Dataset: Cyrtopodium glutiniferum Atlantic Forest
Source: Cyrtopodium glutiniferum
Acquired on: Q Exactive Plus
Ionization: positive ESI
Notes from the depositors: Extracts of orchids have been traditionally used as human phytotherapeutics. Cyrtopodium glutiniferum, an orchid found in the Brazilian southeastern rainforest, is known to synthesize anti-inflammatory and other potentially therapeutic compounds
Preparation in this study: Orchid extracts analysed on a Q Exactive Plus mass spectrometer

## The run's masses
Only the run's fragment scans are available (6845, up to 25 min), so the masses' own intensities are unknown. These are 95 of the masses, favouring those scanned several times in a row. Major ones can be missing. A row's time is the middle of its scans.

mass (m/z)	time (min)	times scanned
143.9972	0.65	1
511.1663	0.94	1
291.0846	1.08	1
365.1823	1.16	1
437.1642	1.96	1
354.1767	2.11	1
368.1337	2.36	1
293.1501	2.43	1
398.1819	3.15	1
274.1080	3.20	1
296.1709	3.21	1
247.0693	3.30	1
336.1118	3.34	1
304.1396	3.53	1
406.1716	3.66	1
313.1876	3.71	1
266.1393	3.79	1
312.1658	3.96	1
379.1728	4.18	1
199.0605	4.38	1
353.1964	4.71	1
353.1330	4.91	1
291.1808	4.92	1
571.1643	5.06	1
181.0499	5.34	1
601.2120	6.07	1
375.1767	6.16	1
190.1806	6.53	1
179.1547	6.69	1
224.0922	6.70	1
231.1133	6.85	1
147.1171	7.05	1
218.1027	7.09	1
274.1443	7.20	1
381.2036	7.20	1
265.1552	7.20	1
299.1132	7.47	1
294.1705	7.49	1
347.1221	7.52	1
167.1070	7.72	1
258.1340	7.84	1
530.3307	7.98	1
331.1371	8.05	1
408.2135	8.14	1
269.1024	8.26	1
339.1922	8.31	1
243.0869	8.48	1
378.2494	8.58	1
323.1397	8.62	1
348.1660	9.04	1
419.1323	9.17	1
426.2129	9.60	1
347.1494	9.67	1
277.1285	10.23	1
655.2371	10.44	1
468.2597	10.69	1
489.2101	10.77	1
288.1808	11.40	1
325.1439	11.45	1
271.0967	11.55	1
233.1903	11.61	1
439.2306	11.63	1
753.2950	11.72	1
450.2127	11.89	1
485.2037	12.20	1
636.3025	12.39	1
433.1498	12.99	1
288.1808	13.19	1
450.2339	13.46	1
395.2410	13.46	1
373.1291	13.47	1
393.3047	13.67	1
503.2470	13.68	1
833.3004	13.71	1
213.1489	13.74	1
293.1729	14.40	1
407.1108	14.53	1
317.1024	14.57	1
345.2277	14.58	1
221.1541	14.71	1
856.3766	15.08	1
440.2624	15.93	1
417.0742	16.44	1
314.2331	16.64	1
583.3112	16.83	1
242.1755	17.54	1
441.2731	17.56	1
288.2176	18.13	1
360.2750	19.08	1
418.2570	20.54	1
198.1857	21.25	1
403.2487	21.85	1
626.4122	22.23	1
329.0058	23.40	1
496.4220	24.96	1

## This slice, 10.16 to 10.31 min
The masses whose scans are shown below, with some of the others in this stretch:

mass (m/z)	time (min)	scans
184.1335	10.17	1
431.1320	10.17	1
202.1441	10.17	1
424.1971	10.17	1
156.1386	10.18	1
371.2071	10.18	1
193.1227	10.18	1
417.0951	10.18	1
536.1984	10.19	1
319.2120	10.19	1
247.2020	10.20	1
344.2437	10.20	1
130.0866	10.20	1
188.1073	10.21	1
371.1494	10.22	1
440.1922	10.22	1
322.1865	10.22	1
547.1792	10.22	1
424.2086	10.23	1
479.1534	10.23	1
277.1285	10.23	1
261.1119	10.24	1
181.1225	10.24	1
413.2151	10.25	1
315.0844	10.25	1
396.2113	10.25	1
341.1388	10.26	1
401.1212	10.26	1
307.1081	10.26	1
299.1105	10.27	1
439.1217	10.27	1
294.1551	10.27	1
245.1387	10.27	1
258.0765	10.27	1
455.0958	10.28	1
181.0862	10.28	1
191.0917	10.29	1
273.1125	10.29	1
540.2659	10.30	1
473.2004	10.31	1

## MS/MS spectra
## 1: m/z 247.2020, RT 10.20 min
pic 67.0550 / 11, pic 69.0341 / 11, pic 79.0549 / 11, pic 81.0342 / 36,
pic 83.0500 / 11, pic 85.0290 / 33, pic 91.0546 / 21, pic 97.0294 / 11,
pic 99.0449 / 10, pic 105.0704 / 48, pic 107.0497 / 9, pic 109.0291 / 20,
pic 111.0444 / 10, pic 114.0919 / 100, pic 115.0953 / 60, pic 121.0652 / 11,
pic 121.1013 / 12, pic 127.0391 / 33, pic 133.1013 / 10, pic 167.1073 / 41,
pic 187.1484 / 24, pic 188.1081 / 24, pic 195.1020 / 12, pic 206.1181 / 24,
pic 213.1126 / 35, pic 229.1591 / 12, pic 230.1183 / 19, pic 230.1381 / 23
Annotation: By mass alone: 114.0919 C6H12NO+, 69.0341 C4H5O+, 67.0550 C5H7+.

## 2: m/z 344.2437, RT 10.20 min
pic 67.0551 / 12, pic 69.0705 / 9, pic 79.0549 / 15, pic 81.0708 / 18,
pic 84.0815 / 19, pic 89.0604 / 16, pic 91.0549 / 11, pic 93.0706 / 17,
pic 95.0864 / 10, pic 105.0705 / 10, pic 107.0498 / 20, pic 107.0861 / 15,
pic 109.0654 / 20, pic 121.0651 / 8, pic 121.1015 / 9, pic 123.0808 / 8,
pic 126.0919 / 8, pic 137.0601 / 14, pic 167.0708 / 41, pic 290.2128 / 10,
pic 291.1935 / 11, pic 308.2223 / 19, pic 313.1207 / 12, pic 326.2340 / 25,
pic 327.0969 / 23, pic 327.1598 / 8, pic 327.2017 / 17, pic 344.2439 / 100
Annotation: Likely formula C18H33NO5 ([M+H]+, ion C18H34NO5+).
Assigned peaks: 67.0551 = C5H7+ | 69.0705 = C5H9+ | 79.0549 = C6H7+ | 81.0708 = C6H9+ | 84.0815 = C5H10N+ | 91.0549 = C7H7+ | 93.0706 = C7H9+ | 95.0864 = C7H11+ | 105.0705 = C8H9+ | 107.0498 = C7H7O+ | 107.0861 = C8H11+ | 109.0654 = C7H9O+ | 121.0651 = C8H9O+ | 121.1015 = C9H13+ | 123.0808 = C8H11O+ | 126.0919 = C7H12NO+ | 137.0601 = C8H9O2+ | 167.0708 = C9H11O3+ | 290.2128 = C18H28NO2+ (loss of 3 H2O) | 326.2340 = C18H32NO4+ (loss of H2O) | 344.2439 = C18H34NO5+ (precursor)

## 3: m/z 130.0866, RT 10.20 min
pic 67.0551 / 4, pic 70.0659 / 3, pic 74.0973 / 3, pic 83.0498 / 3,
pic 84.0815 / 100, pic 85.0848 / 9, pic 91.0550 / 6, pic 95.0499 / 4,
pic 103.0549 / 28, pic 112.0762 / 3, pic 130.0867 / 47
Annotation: Likely formula C6H11NO2 ([M+H]+, ion C6H12NO2+).
Assigned peaks: 67.0551 = C5H7+ (loss of CH5NO2) | 84.0815 = C5H10N+ (loss of CH2O2) | 95.0499 = C6H7O+ (loss of H2O + NH3) | 130.0867 = C6H12NO2+ (precursor)

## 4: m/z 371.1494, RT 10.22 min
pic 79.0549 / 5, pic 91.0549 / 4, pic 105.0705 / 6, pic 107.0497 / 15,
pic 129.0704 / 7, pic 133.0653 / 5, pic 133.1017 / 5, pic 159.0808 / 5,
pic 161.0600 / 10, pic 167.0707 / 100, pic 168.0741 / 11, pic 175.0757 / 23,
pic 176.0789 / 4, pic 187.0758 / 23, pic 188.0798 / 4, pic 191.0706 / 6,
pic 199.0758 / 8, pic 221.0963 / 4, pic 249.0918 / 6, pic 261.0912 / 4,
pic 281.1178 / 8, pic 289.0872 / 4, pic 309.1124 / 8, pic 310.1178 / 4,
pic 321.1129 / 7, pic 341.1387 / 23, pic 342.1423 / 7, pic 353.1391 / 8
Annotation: Tentative composition C21H23O6+.
Possible structures for C21H24O7 [M+H-H2O]+ (probability): 20% Simulanol, COc1cc(C2Oc3c(OC)cc(C=CCO)cc3C2CO)cc(OC)c1O | 80% none of these
Assigned peaks: 79.0549 = C6H7+ | 105.0705 = C8H9+ | 107.0497 = C7H7O+ | 129.0704 = C10H9+ | 133.0653 = C9H9O+ | 133.1017 = C10H13+ | 159.0808 = C11H11O+ | 161.0600 = C10H9O2+ | 167.0707 = C9H11O3+ | 175.0757 = C11H11O2+ | 187.0758 = C12H11O2+ | 191.0706 = C11H11O3+ | 199.0758 = C13H11O2+ | 249.0918 = C17H13O2+ | 281.1178 = C18H17O3+ (loss of C3H6O3) | 321.1129 = C20H17O4+ | 353.1391 = C21H21O5+ (loss of H2O)

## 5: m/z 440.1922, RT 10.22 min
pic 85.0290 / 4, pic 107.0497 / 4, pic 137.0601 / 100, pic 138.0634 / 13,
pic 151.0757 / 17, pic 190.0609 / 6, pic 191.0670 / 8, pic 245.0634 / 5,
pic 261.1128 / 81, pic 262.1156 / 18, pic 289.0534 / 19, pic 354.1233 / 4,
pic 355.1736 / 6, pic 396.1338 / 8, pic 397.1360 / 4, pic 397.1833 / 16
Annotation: [M+NH4]+ of C21H26O9; a weak lead is COc1cc(CCc2cc(O)cc(OC3OC(CO)C(O)C(O)C3O)c2)ccc1O or something close to it. Class: Stilbenes.
Assigned peaks: 85.0290 = C4H5O2+ | 107.0497 = C7H7O+ | 137.0601 = C8H9O2+ | 151.0757 = C9H11O2+ | 261.1128 = C15H17O4+

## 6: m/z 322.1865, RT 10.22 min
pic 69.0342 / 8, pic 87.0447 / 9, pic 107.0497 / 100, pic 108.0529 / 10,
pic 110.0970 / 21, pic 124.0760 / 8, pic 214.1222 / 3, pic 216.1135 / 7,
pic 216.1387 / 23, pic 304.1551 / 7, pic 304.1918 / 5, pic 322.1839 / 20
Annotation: Tentative composition C14H28NO7+. The call may need more than this one scan.
Assigned peaks: 69.0342 = C4H5O+ | 87.0447 = C4H7O2+ | 107.0497 = C7H7O+ | 322.1839 = C14H28NO7+ (precursor)

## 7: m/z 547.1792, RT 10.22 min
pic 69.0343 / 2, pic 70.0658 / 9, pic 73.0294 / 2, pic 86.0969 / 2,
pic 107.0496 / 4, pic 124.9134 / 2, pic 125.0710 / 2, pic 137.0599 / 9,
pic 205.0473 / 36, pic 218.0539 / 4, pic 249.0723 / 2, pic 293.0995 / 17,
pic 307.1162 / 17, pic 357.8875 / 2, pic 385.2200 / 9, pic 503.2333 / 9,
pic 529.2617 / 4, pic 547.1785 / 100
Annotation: By mass alone: 107.0496 C7H7O+, 86.0969 C5H12N+, 70.0658 C4H8N+.

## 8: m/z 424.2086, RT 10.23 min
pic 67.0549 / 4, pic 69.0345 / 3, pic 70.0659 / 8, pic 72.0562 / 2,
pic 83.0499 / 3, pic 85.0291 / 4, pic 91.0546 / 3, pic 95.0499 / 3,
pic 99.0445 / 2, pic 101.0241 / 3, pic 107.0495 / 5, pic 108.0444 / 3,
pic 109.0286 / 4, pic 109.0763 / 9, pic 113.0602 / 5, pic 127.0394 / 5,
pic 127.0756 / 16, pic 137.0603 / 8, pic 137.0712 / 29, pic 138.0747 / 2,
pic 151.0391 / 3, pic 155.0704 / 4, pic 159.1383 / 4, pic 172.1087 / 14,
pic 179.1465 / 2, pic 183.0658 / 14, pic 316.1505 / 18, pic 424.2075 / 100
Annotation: By mass alone: 172.1087 C7H14N3O2+, 159.1383 C9H19O2+, 137.0712 C7H9N2O+, 127.0756 C7H11O2+, 127.0394 C6H7O3+, 113.0602 C6H9O2+, 109.0763 C6H9N2+, 109.0286 C6H5O2+, 108.0444 C6H6NO+, 107.0495 C7H7O+, 101.0241 C4H5O3+, 99.0445 C5H7O2+, 95.0499 C6H7O+, 91.0546 C7H7+, 85.0291 C4H5O2+, 83.0499 C5H7O+, 72.0562 C2H6N3+, 70.0659 C4H8N+, 67.0549 C5H7+.

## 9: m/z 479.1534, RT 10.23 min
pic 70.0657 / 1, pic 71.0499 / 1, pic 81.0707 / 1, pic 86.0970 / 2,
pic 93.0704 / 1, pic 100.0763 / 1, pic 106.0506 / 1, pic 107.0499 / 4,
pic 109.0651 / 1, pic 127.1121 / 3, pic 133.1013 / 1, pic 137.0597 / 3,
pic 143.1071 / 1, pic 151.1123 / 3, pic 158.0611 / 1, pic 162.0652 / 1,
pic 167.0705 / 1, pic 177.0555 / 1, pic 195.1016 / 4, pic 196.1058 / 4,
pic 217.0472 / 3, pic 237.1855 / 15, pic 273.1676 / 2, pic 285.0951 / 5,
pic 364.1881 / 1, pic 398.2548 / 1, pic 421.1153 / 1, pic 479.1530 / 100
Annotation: By mass alone: 151.1123 C10H15O+, 143.1071 C8H15O2+, 127.1121 C8H15O+, 109.0651 C7H9O+, 107.0499 C7H7O+, 106.0506 C3H8NO3+, 100.0763 C5H10NO+, 93.0704 C7H9+, 86.0970 C5H12N+, 81.0707 C6H9+, 71.0499 C4H7O+, 70.0657 C4H8N+.

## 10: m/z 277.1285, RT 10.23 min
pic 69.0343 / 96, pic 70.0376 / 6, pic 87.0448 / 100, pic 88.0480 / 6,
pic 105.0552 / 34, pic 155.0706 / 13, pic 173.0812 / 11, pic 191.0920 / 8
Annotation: Likely 3R-[3R-(3R-Hydroxybutyryloxy)-butyryloxy)buteric acid, CC(O)CC(=O)OC(C)CC(=O)OC(C)CC(=O)O (C12H20O7, [M+H]+). Class: Carboxylic acids and derivatives.
Possible structures for C12H20O7 [M+H]+ (probability): 76% 3R-[3R-(3R-Hydroxybutyryloxy)-butyryloxy)buteric acid, CC(O)CC(=O)OC(C)CC(=O)OC(C)CC(=O)O | 24% none of these
Assigned peaks: 69.0343 = C4H5O+ | 87.0448 = C4H7O2+ | 105.0552 = C4H9O3+ | 155.0706 = C8H11O3+ | 173.0812 = C8H13O4+ | 191.0920 = C8H15O5+ (loss of C4H6O2)

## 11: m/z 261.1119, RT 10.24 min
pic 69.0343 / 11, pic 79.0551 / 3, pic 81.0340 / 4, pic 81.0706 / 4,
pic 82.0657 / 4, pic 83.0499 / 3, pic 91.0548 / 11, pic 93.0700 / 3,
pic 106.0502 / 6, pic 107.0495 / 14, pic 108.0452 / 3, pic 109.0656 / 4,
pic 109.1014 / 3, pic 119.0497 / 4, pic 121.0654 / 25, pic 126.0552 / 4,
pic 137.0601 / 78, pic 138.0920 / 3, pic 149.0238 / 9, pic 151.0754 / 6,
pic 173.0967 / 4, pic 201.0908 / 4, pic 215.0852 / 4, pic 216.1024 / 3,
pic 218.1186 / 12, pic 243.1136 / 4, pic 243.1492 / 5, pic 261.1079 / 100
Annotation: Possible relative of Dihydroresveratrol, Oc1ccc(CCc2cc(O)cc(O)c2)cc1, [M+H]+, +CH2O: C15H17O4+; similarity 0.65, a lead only. Formula candidates: C15H17O4+, score 0.23. By mass alone: 126.0552 C6H8NO2+, 121.0654 C8H9O+, 107.0495 C7H7O+, 91.0548 C7H7+, 82.0657 C5H8N+, 81.0706 C6H9+, 81.0340 C5H5O+, 69.0343 C4H5O+.

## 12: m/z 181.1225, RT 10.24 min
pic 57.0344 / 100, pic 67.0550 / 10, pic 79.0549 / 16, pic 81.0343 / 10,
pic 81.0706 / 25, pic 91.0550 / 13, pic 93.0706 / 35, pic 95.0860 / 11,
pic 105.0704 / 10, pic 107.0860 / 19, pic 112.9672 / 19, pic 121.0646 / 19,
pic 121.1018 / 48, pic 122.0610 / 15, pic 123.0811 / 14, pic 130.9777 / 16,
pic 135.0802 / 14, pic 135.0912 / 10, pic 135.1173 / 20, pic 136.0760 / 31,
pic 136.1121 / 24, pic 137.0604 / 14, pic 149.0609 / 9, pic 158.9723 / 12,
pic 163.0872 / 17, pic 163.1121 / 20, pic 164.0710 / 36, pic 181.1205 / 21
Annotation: Likely formula C11H16O2 ([M+H]+, ion C11H17O2+).
Assigned peaks: 57.0344 = C3H5O+ | 67.0550 = C5H7+ | 79.0549 = C6H7+ | 81.0343 = C5H5O+ | 81.0706 = C6H9+ | 91.0550 = C7H7+ (loss of C4H10O2) | 93.0706 = C7H9+ (loss of C4H8O2) | 95.0860 = C7H11+ (loss of C4H6O2) | 105.0704 = C8H9+ (loss of C3H8O2) | 107.0860 = C8H11+ (loss of C3H6O2) | 121.0646 = C8H9O+ (loss of C3H8O) | 121.1018 = C9H13+ (loss of C2H4O2) | 123.0811 = C8H11O+ (loss of C3H6O) | 135.0802 = C9H11O+ (loss of C2H6O) | 135.1173 = C10H15+ (loss of CH2O2) | 137.0604 = C8H9O2+ (loss of C3H8) | 163.1121 = C11H15O+ (loss of H2O)

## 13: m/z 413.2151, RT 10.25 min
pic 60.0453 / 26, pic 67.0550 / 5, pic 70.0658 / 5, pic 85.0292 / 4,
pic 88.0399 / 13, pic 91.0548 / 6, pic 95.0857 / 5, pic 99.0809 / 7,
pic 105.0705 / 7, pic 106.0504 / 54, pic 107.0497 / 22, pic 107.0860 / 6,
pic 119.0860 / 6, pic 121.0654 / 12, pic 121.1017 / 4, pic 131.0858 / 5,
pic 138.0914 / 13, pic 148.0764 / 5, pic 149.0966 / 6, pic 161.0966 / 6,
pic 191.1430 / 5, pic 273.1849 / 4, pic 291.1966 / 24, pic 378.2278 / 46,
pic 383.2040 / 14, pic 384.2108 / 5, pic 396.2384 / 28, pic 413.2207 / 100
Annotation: By mass alone: 161.0966 C11H13O+, 149.0966 C10H13O+, 131.0858 C10H11+, 121.1017 C9H13+, 121.0654 C8H9O+, 119.0860 C9H11+, 107.0860 C8H11+, 107.0497 C7H7O+, 106.0504 C3H8NO3+, 105.0705 C8H9+, 99.0809 C6H11O+, 95.0857 C7H11+, 91.0548 C7H7+, 88.0399 C3H6NO2+, 85.0292 C4H5O2+, 70.0658 C4H8N+, 67.0550 C5H7+.

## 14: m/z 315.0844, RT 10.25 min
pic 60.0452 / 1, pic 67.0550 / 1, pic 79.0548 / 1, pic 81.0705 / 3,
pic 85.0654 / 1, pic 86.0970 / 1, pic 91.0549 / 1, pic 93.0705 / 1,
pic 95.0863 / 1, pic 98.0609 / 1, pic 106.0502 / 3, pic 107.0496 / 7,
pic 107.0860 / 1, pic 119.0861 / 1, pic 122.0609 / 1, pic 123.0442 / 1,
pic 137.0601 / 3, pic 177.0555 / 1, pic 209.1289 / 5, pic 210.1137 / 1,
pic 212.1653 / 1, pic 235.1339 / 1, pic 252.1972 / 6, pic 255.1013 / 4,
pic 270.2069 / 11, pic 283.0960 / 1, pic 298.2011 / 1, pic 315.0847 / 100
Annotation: Appears at about the same time as scan 10, and the two masses fit one molecule, C12H20O7, as [M+H]+ there and [M+K]+ here. From this scan alone: Likely formula C15H16O6 ([M+Na]+, ion C15H16NaO6+).

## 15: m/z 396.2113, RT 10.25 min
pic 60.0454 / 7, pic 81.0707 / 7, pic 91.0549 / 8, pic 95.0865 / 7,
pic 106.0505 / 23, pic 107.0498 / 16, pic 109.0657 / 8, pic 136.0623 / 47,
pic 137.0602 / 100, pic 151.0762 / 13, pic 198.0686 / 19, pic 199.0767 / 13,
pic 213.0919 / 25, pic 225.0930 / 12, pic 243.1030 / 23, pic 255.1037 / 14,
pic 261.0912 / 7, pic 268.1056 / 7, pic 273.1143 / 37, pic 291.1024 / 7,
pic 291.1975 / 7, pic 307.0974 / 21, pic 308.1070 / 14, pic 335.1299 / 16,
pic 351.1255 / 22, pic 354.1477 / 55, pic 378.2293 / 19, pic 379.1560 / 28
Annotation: By mass alone: 151.0762 C9H11O2+, 136.0623 C5H6N5+, 109.0657 C7H9O+, 107.0498 C7H7O+, 106.0505 C3H8NO3+, 95.0865 C7H11+, 91.0549 C7H7+, 81.0707 C6H9+.

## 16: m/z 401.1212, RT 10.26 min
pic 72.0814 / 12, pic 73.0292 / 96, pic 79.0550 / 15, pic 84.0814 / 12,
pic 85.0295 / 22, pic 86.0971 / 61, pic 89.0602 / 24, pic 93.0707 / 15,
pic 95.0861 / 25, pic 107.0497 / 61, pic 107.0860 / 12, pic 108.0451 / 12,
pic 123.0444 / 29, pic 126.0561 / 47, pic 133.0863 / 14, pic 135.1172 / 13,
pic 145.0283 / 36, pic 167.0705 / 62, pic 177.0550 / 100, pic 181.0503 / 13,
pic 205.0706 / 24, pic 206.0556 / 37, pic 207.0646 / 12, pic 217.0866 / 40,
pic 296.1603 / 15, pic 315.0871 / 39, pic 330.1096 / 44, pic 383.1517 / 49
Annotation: By mass alone: 135.1172 C10H15+, 133.0863 C6H13O3+, 126.0561 C6H8NO2+, 123.0444 C7H7O2+, 108.0451 C6H6NO+, 107.0860 C8H11+, 107.0497 C7H7O+, 95.0861 C7H11+, 93.0707 C7H9+, 89.0602 C4H9O2+, 86.0971 C5H12N+, 84.0814 C5H10N+, 79.0550 C6H7+, 73.0292 C3H5O2+, 72.0814 C4H10N+.

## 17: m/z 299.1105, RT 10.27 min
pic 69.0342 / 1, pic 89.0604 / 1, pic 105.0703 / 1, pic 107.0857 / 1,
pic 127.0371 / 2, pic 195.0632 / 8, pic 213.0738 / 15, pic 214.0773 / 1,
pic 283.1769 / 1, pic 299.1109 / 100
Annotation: Appears at about the same time as scan 10, and together they fit one molecule, C12H20O7, as [M+H]+ there and [M+Na]+ here. Likely 3R-[3R-(3R-Hydroxybutyryloxy)-butyryloxy)buteric acid, CC(O)CC(=O)OC(C)CC(=O)OC(C)CC(=O)O (C12H20O7, [M+Na]+).
Possible structures for C12H20O7 [M+Na]+ (probability): 70% 3R-[3R-(3R-Hydroxybutyryloxy)-butyryloxy)buteric acid, CC(O)CC(=O)OC(C)CC(=O)OC(C)CC(=O)O | 30% none of these
Assigned peaks: 69.0342 = C4H5O+ | 89.0604 = C4H9O2+ | 107.0857 = C8H11+ | 127.0371 = C4H8NaO3+ | 195.0632 = C8H12NaO4+ | 213.0738 = C8H14NaO5+ (loss of C4H6O2) | 299.1109 = C12H20NaO7+ (precursor)

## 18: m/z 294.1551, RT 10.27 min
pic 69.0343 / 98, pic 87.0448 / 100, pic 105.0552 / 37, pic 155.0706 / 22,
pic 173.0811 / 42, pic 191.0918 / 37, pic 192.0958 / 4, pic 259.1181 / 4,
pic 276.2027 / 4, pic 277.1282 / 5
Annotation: Appears at about the same time as scan 10, and together they fit one molecule, C12H20O7, as [M+H]+ there and [M+NH4]+ here. Likely 3R-[3R-(3R-Hydroxybutyryloxy)-butyryloxy)buteric acid, CC(O)CC(=O)OC(C)CC(=O)OC(C)CC(=O)O (C12H20O7, [M+NH4]+).
Possible structures for C12H20O7 [M+NH4]+ (probability): 71% 3R-[3R-(3R-Hydroxybutyryloxy)-butyryloxy)buteric acid, CC(O)CC(=O)OC(C)CC(=O)OC(C)CC(=O)O | 4% 2-[3-(4-hydroxybutanoyloxy)butanoyloxy]butanoic acid, CCC(OC(=O)CC(C)OC(=O)CCCO)C(=O)O | 25% none of these
Assigned peaks: 69.0343 = C4H5O+ | 87.0448 = C4H7O2+ | 105.0552 = C4H9O3+ | 155.0706 = C8H11O3+ | 173.0811 = C8H13O4+ | 191.0918 = C8H15O5+ | 259.1181 = C12H19O6+ (loss of H2O + NH3)

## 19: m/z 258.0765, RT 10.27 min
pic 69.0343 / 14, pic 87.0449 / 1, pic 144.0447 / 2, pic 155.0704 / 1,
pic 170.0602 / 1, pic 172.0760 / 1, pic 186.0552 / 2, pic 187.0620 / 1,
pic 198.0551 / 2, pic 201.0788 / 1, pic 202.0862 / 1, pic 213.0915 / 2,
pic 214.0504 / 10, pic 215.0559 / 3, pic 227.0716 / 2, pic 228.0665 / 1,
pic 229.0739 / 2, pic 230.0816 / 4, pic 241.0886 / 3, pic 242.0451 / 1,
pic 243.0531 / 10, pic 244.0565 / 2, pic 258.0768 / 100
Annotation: Likely formula C14H11NO4 ([M+H]+, ion C14H12NO4+).
Possible structures for C14H11NO4 [M+H]+ (probability): 23% 2,3-dimethoxy-9H-carbazole-1,4-dione, COC1=C(OC)C(=O)c2c([nH]c3ccccc23)C1=O | 10% 4-Demethoxymichigazone, COc1cc2nc3cc(CO)ccc3oc-2cc1=O | 3% 7-hydroxy-3-methoxy-6-methyl-9H-carbazole-1,4-dione, COC1=CC(=O)c2[nH]c3cc(O)c(C)cc3c2C1=O | 64% none of these
Assigned peaks: 69.0343 = C4H5O+ | 87.0449 = C4H7O2+ | 144.0447 = C9H6NO+ | 170.0602 = C11H8NO+ (loss of C3H4O3) | 172.0760 = C11H10NO+ (loss of C3H2O3) | 186.0552 = C11H8NO2+ (loss of C3H4O2) | 198.0551 = C12H8NO2+ (loss of C2H4O2) | 214.0504 = C12H8NO3+ (loss of C2H4O) | 228.0665 = C13H10NO3+ (loss of CH2O) | 229.0739 = C13H11NO3+• | 230.0816 = C13H12NO3+ (loss of CO) | 243.0531 = C13H9NO4+• | 258.0768 = C14H12NO4+ (precursor)

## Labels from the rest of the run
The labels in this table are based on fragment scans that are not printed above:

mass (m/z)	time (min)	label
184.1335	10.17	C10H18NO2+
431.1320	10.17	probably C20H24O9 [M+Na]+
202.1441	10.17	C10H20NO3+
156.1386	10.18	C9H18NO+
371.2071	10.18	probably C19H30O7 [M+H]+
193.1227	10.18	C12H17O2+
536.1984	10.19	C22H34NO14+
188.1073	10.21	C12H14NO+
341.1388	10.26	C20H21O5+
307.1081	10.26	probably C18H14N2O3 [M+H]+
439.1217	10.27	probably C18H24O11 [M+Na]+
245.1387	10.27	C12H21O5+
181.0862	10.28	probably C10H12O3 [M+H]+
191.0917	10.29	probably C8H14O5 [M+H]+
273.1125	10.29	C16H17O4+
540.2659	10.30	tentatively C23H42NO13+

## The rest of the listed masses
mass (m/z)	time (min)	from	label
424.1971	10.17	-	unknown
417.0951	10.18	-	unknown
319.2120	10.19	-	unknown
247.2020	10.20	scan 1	unknown
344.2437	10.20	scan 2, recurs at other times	probably C18H33NO5 [M+H]+ (perhaps background, or a peak's tail)
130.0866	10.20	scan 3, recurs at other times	probably C6H11NO2 [M+H]+ (perhaps background, or a peak's tail)
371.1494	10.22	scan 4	tentatively C21H23O6+
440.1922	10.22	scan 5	tentatively COc1cc(CCc2cc(O)cc(OC3OC(CO)C(O)C(O)C3O)c2)ccc1O or an isomer, C21H26O9 [M+NH4]+
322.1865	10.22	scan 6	tentatively C14H28NO7+
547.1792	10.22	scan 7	unknown
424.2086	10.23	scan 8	unknown
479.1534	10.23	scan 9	unknown
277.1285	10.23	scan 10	likely 3R-[3R-(3R-Hydroxybutyryloxy)-butyryloxy)buteric acid, C12H20O7 [M+H]+
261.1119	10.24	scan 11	unknown
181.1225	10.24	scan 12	probably C11H16O2 [M+H]+
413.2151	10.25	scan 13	unknown
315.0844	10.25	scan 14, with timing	probably C15H16O6 [M+Na]+, though it may just be [M+K]+ of the molecule that gives 277.1285 (C12H20O7)
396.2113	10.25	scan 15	unknown
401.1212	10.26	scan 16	unknown
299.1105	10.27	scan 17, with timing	probably [M+Na]+ of the molecule that gives 277.1285 (C12H20O7)
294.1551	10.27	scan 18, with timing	probably [M+NH4]+ of the molecule that gives 277.1285 (C12H20O7)
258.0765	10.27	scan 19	probably C14H11NO4 [M+H]+
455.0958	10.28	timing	probably [M+K]+ of the molecule that gives 439.1217 (C18H24O11)
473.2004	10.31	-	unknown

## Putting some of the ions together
- At 10.23 min, 3 masses probably come from one molecule, likely 3R-[3R-(3R-Hydroxybutyryloxy)-butyryloxy)buteric acid (C12H20O7): 277.1285 [M+H]+, 299.1105 [M+Na]+ and 294.1551 [M+NH4]+.
- At 10.27 min, 2 masses probably come from one molecule, C18H24O11: 439.1217 [M+Na]+ and 455.0958 [M+K]+.